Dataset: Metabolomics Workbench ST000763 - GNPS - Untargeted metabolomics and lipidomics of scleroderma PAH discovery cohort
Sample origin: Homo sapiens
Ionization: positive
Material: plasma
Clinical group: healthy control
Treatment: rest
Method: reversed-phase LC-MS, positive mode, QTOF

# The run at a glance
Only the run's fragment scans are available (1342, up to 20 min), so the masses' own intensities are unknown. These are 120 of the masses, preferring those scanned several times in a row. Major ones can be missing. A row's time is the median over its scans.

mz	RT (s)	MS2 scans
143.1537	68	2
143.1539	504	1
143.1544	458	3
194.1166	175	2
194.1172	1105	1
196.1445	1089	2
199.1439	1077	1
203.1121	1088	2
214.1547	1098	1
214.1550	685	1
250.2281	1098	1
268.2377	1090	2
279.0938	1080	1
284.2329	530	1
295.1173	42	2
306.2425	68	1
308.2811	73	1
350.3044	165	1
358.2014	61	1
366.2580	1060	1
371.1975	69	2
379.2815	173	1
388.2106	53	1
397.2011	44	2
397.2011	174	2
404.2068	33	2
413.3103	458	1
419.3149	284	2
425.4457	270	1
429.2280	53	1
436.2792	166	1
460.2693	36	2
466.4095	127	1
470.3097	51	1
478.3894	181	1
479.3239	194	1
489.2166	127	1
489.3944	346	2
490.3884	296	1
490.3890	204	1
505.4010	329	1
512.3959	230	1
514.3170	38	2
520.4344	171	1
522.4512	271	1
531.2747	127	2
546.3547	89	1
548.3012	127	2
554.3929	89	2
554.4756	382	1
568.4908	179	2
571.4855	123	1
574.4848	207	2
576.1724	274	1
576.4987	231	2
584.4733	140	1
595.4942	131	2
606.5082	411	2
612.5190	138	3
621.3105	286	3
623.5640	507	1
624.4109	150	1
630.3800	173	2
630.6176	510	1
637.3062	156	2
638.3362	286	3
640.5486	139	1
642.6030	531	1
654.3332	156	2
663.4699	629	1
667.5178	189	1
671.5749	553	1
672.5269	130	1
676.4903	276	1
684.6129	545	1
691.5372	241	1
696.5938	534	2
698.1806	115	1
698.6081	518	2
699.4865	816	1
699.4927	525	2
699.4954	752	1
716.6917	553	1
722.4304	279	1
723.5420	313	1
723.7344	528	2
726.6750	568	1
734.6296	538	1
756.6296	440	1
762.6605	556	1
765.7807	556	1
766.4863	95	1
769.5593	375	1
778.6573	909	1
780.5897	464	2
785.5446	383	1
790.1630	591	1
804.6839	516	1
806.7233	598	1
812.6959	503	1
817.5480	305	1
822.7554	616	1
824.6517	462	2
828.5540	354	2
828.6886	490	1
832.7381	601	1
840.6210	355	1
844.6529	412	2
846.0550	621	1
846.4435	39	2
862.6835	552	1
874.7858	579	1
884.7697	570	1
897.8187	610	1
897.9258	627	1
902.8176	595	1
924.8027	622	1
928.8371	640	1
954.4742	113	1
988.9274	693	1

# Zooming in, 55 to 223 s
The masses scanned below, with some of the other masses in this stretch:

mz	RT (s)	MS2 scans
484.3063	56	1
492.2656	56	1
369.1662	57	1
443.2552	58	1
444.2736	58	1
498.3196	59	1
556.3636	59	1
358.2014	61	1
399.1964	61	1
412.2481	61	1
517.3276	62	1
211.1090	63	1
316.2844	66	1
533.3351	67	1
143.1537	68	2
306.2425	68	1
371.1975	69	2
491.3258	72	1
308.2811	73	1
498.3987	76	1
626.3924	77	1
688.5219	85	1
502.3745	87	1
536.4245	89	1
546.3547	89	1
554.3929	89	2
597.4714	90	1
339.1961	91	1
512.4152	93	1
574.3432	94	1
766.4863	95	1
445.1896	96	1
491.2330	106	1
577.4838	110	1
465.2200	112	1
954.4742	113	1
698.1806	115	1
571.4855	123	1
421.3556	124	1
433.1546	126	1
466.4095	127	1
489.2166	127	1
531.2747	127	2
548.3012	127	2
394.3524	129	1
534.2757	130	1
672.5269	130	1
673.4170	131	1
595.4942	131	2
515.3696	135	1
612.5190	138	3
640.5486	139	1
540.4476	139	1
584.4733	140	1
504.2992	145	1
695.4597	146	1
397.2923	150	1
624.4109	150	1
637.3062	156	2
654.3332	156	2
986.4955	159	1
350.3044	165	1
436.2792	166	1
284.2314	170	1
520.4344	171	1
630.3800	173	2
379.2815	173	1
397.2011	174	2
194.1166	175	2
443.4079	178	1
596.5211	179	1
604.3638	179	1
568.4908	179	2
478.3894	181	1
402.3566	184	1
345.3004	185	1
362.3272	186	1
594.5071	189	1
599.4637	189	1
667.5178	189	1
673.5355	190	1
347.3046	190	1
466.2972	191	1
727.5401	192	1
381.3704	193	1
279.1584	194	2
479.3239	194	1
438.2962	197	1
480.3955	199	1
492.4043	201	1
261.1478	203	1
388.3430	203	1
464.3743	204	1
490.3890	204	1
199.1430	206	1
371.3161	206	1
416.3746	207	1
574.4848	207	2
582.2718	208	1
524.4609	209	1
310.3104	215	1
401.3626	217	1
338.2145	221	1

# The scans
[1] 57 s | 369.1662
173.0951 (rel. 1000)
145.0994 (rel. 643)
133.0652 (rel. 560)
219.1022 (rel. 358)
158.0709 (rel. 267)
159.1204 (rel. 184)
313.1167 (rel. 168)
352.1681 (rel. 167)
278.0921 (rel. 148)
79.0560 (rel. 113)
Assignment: Ion formula probably C20H26NaO5+. A better scan would help confirm this. Estimated probability 0.86.
Assigned peaks:
- 219.1022: C13H15O3+
- 158.0709: C9H11NaO+•
- 133.0652: C9H9O+

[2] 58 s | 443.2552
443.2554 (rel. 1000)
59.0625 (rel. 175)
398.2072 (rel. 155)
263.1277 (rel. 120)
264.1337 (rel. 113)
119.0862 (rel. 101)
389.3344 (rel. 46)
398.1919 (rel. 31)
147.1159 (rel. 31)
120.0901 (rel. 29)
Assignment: Small ions: 119.0862 C9H11+.

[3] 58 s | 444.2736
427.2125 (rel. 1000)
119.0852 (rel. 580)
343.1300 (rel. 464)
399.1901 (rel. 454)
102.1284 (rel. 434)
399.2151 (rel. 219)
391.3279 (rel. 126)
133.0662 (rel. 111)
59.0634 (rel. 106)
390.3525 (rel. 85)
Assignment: Mass differences fit C2H7N to 399.2151. Small ions: 119.0852 C9H11+, 102.1284 C6H16N+.

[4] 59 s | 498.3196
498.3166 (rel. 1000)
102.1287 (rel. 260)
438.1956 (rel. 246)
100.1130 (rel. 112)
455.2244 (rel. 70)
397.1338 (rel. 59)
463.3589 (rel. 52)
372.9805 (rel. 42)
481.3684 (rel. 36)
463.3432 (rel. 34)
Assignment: Small ions: 102.1287 C6H16N+, 100.1130 C6H14N+.

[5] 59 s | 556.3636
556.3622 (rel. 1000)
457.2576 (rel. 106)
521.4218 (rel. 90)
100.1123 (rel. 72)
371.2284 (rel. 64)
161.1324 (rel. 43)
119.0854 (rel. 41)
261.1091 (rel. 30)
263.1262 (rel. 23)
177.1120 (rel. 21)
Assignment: Small ions: 161.1324 C12H17+, 119.0854 C9H11+, 100.1123 C6H14N+.

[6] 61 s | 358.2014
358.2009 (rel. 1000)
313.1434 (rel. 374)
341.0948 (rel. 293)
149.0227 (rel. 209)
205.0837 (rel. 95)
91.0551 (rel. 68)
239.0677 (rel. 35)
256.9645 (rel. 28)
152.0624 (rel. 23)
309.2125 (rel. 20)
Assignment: Mass differences fit C2H7N to 313.1434. Small ions: 91.0551 C7H7+.

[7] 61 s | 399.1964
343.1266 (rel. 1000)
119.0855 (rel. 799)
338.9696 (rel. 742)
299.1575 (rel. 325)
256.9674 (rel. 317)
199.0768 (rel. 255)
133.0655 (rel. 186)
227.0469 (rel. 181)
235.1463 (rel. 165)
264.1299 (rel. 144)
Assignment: Small ions: 119.0855 C9H11+.

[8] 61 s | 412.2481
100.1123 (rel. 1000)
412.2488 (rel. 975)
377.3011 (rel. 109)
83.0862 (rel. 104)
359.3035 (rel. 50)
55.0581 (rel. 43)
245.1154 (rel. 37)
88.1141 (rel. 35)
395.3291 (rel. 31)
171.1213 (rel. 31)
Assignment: Tentative formulas, best first: C25H34NO4+ 0.36. Small ions: 100.1123 C6H14N+, 83.0862 C6H11+.

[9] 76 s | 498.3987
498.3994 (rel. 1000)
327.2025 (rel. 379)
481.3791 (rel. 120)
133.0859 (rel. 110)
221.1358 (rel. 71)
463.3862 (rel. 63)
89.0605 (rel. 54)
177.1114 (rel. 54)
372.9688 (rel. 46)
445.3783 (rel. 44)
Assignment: Likely formula C25H52O8 ([M+NH4]+, ion C25H56NO8+). Estimated probability 0.93. Likely class: Organooxygen compounds.
Assigned peaks:
- 498.3994: C25H56NO8+ precursor
- 327.2025: C14H31O8+
- 177.1114: C8H17O4+
- 133.0859: C6H13O3+
- 89.0605: C4H9O2+

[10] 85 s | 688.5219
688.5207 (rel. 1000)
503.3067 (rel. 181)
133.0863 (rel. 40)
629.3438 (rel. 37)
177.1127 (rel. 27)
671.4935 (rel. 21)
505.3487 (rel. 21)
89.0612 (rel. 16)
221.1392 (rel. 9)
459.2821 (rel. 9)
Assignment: Likely formula C34H70O12 ([M+NH4]+, ion C34H74NO12+). Estimated probability 0.97.
Possible structures for C34H70O12 [M+NH4]+ (probability):
- CCCCCCCCCCCCOCCOCCOCCOCCOCCOCCOCCOCCOCCOCCOCCO 0.15
- CCCCCCCCCCC(C)OCCOCCOCCOCCOCCOCCOCCOCCOCCOCCOCCO (in silico) 0.05
- something else 0.80
Assigned peaks:
- 688.5207: C34H74NO12+ precursor
- 671.4935: C34H71O12+
- 503.3067: C22H47O12+
- 459.2821: C20H43O11+
- 221.1392: C10H21O5+
- 177.1127: C8H17O4+
- 133.0863: C6H13O3+

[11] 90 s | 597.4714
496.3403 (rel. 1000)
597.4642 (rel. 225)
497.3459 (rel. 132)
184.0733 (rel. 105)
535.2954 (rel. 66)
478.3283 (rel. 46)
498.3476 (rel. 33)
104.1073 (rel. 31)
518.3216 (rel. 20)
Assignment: Ion formula probably C30H65N2O9+. This ion alone may not settle the call.

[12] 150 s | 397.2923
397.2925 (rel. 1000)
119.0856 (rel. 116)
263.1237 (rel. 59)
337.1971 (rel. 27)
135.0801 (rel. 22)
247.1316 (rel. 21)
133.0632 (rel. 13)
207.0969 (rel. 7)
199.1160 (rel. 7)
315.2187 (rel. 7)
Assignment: Likely formula C21H42O5 ([M+Na]+, ion C21H42NaO5+). This ion alone may not settle the call. Estimated probability 0.91.
Assigned peaks:
- 397.2925: C21H42NaO5+ precursor
- 135.0801: C9H11O+
- 119.0856: C9H11+

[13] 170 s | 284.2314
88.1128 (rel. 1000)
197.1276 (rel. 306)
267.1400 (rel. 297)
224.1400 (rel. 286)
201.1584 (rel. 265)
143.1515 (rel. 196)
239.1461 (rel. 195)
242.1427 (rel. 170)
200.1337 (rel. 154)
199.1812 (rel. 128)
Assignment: Small ions: 88.1128 C5H14N+.

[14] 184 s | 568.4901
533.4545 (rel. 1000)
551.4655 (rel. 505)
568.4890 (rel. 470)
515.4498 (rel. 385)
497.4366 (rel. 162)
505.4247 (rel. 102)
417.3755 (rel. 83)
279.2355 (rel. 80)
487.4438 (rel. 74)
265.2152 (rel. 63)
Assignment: Mass differences fit NH3 to 551.4655, H2O + NH3 to 533.4545.

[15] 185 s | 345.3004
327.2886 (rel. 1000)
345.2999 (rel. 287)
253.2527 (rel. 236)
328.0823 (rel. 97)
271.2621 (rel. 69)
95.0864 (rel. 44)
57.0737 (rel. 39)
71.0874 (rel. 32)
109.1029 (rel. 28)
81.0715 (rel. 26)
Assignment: A weak lead: MG 17:0, C20H40O4, [M+H]+. Estimated probability 0.62.
Assigned peaks:
- 345.2999: C20H41O4+ precursor
- 327.2886: C20H39O3+
- 271.2621: C17H35O2+
- 253.2527: C17H33O+
- 95.0864: C7H11+

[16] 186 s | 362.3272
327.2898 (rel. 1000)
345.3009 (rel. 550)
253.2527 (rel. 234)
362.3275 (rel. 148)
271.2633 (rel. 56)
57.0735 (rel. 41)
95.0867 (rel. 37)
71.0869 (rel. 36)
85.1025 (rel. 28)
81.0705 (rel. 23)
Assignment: Elutes with scan 15, and the two masses fit one molecule, C20H40O4, as [M+H]+ there and [M+NH4]+ here. Probably MG 17:0, C20H40O4, as [M+NH4]+. Estimated probability 0.83.
Assigned peaks:
- 362.3275: C20H44NO4+ precursor
- 345.3009: C20H41O4+
- 327.2898: C20H39O3+
- 271.2633: C17H35O2+
- 253.2527: C17H33O+

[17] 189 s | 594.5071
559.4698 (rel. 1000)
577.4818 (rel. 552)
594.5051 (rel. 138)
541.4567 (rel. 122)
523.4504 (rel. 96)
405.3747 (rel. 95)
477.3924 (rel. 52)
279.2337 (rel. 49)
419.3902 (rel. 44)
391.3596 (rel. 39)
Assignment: Likely formula C36H64O5 ([M+NH4]+, ion C36H68NO5+). Estimated probability 0.86.
Assigned peaks:
- 594.5051: C36H68NO5+ precursor
- 577.4818: C36H65O5+
- 559.4698: C36H63O4+
- 523.4504: C36H59O2+
- 477.3924: C30H53O4+
- 419.3902: C28H51O2+
- 405.3747: C27H49O2+
- 279.2337: C18H31O2+

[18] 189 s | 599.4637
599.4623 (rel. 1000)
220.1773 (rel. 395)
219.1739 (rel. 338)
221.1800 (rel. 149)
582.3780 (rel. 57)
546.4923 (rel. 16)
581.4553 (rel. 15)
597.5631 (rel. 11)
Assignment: Appears at about the same time as scan 17, and together they fit one molecule, C36H64O5, as [M+NH4]+ there and [M+Na]+ here. So this ion is probably C36H64NaO5+.

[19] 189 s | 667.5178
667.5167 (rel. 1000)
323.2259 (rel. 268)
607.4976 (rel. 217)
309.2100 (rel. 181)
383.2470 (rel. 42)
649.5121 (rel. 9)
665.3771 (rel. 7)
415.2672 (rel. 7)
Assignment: Tentative formulas, best first: C36H77O6P2+ 0.31. Mass differences fit C2H4O2 to 607.4976.

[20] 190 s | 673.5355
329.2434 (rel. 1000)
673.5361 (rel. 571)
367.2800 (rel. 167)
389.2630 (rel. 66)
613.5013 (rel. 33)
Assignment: Tentative formulas, best first: C37H73N2O8+ 0.24.

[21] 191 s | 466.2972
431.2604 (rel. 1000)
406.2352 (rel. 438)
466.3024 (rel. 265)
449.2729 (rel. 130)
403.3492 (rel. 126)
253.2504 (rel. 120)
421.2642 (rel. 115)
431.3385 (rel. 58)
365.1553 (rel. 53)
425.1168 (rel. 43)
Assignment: Mass differences fit NH3 to 449.2729, H2O + NH3 to 431.2604.

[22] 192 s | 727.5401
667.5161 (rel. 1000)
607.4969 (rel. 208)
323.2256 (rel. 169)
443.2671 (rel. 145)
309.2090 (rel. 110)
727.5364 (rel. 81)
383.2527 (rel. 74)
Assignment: Tentative formulas, best first: C40H76N2O7P+ 0.12.

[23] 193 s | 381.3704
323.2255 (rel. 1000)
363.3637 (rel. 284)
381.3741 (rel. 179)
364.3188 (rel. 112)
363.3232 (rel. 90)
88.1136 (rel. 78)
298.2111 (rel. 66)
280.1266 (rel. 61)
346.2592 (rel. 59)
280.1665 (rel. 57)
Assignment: Ion formula probably C25H49O2+. A better scan would help confirm this.

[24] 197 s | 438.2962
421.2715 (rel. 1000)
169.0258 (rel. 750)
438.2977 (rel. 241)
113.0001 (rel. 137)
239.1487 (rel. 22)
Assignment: Tentative formulas, best first: C21H45NO6P+ 0.52. If C21H45NO6P+: peaks explained: 421.2715 C21H42O6P+, 169.0258 C4H10O5P+, 113.0001 CH6O4P+. Mass differences fit NH3 to 421.2715.

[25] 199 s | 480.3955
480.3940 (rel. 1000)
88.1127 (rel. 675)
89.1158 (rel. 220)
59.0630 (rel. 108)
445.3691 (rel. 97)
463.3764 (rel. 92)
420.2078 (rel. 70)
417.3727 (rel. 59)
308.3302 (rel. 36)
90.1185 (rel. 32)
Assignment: Ion formula probably C29H52NO4+. What was isolated is the M+2 isotope of that ion. Estimated probability 0.55.

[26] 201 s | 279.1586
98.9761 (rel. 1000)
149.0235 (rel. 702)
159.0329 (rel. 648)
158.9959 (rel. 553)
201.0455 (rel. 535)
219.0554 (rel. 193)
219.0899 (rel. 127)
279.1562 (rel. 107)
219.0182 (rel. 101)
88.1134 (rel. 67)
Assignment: Ion formula probably C16H23O4+. May be an in-source fragment. Much of the strong signal is not assigned to this ion.

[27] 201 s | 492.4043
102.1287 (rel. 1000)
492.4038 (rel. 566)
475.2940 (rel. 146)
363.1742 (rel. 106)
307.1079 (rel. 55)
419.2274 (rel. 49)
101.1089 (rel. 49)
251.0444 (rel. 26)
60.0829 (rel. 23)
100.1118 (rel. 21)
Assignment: Ion formula probably C28H55NNaO4+. This ion alone may not settle the call. Estimated probability 0.79.
Assigned peaks:
- 492.4038: C28H55NNaO4+ precursor
- 102.1287: C6H16N+

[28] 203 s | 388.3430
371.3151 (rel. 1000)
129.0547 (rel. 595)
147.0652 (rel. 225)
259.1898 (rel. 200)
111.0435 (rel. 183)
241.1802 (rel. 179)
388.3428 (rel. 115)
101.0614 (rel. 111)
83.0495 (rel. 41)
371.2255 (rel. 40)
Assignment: [M+NH4]+ of C22H42O4, probably Di(2-ethylhexyl) adipate, CCCCC(CC)COC(=O)CCCCC(=O)OCC(CC)CCCC. Estimated probability 0.85.
Possible structures for C22H42O4 [M+NH4]+ (probability):
- Di(2-ethylhexyl) adipate, CCCCC(CC)COC(=O)CCCCC(=O)OCC(CC)CCCC 0.85
- Dioctyl adipate, CCCCCCCCOC(=O)CCCCC(=O)OCCCCCCCC 0.07
- something else 0.08
Assigned peaks:
- 388.3428: C22H46NO4+ precursor
- 371.3151: C22H43O4+
- 259.1898: C14H27O4+ from *OC(=O)CCCCC(=O)OCC(CC)CCCC
- 147.0652: C6H11O4+
- 129.0547: C6H9O3+
- 111.0435: C6H7O2+
- 83.0495: C5H7O+

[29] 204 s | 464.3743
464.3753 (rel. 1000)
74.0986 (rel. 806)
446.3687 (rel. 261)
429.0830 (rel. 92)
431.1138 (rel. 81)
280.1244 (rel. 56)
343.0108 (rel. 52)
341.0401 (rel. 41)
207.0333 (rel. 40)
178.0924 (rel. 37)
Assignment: Ion formula probably C28H50NO4+. A better scan would help confirm this.

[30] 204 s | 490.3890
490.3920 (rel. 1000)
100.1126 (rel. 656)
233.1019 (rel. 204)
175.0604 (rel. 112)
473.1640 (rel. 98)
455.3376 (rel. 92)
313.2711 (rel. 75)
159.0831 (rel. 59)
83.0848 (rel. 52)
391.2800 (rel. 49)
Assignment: Ion formula probably C30H52NO4+. Estimated probability 0.69.
Assigned peaks:
- 490.3920: C30H52NO4+ precursor
- 100.1126: C6H14N+
- 83.0848: C6H11+

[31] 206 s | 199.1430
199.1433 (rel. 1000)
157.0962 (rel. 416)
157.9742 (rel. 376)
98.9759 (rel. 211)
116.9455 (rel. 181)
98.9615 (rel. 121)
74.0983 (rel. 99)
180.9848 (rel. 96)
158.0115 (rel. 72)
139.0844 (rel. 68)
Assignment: Mass differences fit C3H6 to 157.0962.

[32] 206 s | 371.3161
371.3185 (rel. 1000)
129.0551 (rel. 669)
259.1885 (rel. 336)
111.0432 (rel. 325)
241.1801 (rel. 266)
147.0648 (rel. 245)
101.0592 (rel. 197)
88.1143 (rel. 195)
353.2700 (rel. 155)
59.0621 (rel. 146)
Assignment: Appears at about the same time as scan 28, and the two masses fit one molecule, C22H42O4, as [M+NH4]+ there and [M+H]+ here. The ion is then C22H43O4+.
Assigned peaks:
- 371.3185: C22H43O4+ precursor
- 241.1801: C14H25O3+
- 147.0648: C6H11O4+
- 129.0551: C6H9O3+
- 101.0592: C5H9O2+

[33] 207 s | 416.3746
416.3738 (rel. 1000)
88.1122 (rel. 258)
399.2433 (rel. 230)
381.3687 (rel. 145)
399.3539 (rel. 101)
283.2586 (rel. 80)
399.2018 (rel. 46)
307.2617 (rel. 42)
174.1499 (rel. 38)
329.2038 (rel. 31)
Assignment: Ion formula probably C24H50NO4+. A better scan would help confirm this.

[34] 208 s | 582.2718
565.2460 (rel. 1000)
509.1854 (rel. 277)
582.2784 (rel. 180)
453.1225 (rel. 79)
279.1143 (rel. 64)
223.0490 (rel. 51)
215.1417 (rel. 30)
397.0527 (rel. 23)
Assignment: Ion formula probably C29H46NO7P2+. Estimated probability 0.59.
Assigned peaks:
- 582.2784: C29H46NO7P2+ precursor
- 565.2460: C29H43O7P2+
- 509.1854: C25H35O7P2+
- 453.1225: C21H27O7P2+
- 279.1143: C15H20O3P+
- 223.0490: C4H17O6P2+

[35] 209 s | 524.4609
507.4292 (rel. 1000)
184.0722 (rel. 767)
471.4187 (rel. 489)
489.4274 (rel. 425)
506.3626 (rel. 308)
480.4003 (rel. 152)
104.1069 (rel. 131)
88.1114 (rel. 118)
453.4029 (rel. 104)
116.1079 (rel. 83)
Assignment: Small ions: 116.1079 C6H14NO+, 104.1069 C5H14NO+, 88.1114 C5H14N+.

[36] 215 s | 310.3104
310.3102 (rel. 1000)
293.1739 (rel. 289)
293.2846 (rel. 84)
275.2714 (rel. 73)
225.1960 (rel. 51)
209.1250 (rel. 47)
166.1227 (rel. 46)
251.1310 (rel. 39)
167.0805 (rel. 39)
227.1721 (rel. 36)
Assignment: Ion formula probably C20H40NO+.

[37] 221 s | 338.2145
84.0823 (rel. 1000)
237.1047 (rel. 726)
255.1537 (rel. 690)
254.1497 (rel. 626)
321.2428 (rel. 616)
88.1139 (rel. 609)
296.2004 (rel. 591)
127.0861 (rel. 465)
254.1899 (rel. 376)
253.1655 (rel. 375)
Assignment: No annotation.

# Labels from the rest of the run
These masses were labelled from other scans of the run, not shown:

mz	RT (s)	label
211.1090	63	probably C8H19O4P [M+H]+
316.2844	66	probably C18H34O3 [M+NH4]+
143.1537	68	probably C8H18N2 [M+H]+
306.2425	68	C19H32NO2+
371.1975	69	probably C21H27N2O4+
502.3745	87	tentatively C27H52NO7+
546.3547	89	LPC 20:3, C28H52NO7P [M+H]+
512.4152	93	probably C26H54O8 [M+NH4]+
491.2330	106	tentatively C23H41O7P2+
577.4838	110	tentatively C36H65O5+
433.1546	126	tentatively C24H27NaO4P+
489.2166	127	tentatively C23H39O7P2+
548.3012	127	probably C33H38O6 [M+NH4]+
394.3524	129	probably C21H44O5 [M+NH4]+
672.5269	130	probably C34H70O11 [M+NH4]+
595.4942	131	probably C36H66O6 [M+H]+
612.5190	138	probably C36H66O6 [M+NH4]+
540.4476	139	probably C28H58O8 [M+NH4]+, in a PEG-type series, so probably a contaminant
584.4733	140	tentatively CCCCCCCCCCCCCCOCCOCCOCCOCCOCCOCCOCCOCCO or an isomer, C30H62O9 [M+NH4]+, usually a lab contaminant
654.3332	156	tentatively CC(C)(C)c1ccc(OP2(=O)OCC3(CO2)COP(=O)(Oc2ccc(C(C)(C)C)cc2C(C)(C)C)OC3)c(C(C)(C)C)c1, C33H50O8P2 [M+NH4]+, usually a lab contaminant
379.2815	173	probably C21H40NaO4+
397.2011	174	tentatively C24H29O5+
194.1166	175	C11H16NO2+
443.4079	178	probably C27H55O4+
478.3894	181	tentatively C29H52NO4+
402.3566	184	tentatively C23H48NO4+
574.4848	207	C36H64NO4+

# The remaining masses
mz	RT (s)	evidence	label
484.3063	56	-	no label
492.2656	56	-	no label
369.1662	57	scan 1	tentatively C20H26NaO5+
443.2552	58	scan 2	no label
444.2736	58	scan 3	no label
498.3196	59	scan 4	no label
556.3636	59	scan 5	no label
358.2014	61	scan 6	no label
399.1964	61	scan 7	no label
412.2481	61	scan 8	no label
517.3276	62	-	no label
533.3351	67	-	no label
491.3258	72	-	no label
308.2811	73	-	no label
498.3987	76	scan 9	probably C25H52O8 [M+NH4]+
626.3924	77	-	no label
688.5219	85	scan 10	probably C34H70O12 [M+NH4]+
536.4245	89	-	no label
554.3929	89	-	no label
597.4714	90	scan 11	tentatively C30H65N2O9+
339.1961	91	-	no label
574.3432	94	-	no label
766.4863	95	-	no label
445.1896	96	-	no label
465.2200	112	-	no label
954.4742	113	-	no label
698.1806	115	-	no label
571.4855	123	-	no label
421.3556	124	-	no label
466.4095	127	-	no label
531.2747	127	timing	probably [M+H]+ of the molecule that gives 548.3012 (C33H38O6)
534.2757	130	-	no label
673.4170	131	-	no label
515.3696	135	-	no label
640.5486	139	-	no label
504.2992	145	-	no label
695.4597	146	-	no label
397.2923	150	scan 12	probably C21H42O5 [M+Na]+
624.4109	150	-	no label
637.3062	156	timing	probably [M+H]+ of the molecule that gives 654.3332 (C33H50O8P2), usually a lab contaminant
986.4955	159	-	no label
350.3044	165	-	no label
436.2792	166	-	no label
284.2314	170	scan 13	no label
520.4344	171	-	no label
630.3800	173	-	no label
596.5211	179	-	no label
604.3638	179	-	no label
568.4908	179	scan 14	no label
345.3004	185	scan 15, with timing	probably [M+H]+ of the molecule that gives 362.3272 (likely MG 17:0)
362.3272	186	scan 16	likely MG 17:0, C20H40O4 [M+NH4]+
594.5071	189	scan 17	probably C36H64O5 [M+NH4]+
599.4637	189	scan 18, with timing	probably [M+Na]+ of the molecule that gives 594.5071 (C36H64O5)
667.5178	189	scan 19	no label
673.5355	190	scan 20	no label
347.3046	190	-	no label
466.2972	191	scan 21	no label
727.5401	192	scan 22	no label
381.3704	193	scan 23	tentatively C25H49O2+
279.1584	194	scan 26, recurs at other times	tentatively C16H23O4+ (the spectrum may be mixed) (perhaps background, or a peak's tail)
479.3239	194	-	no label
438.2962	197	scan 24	no label
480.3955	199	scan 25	perhaps an isotope peak of C29H52NO4+
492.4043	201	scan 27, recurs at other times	tentatively C28H55NNaO4+ (perhaps background, or a peak's tail)
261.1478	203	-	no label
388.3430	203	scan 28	likely Di(2-ethylhexyl) adipate, C22H42O4 [M+NH4]+, usually a lab contaminant
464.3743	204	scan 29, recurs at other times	tentatively C28H50NO4+ (perhaps background, or a peak's tail)
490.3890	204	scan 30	tentatively C30H52NO4+
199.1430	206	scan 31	no label
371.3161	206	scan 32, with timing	probably [M+H]+ of the molecule that gives 388.3430 (likely Di(2-ethylhexyl) adipate), usually a lab contaminant
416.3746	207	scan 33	tentatively C24H50NO4+
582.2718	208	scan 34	tentatively C29H46NO7P2+
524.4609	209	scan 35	no label
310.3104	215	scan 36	tentatively C20H40NO+
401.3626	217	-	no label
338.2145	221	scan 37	no label

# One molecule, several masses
- At 127 s, 2 masses probably come from one molecule, C33H38O6: 548.3012 [M+NH4]+ and 531.2747 [M+H]+.
- At 156 s, 2 masses probably come from one molecule, tentatively CC(C)(C)c1ccc(OP2(=O)OCC3(CO2)COP(=O)(Oc2ccc(C(C)(C)C)cc2C(C)(C)C)OC3)c(C(C)(C)C)c1 (C33H50O8P2), usually a lab contaminant: 654.3332 [M+NH4]+ and 637.3062 [M+H]+.
- At 186 s, 2 masses probably come from one molecule, likely MG 17:0 (C20H40O4): 362.3272 [M+NH4]+ and 345.3004 [M+H]+.
- At 189 s, 2 masses probably come from one molecule, C36H64O5: 594.5071 [M+NH4]+ and 599.4637 [M+Na]+.
- At 203 s, 2 masses probably come from one molecule, likely Di(2-ethylhexyl) adipate (C22H42O4), usually a lab contaminant: 388.3430 [M+NH4]+ and 371.3161 [M+H]+.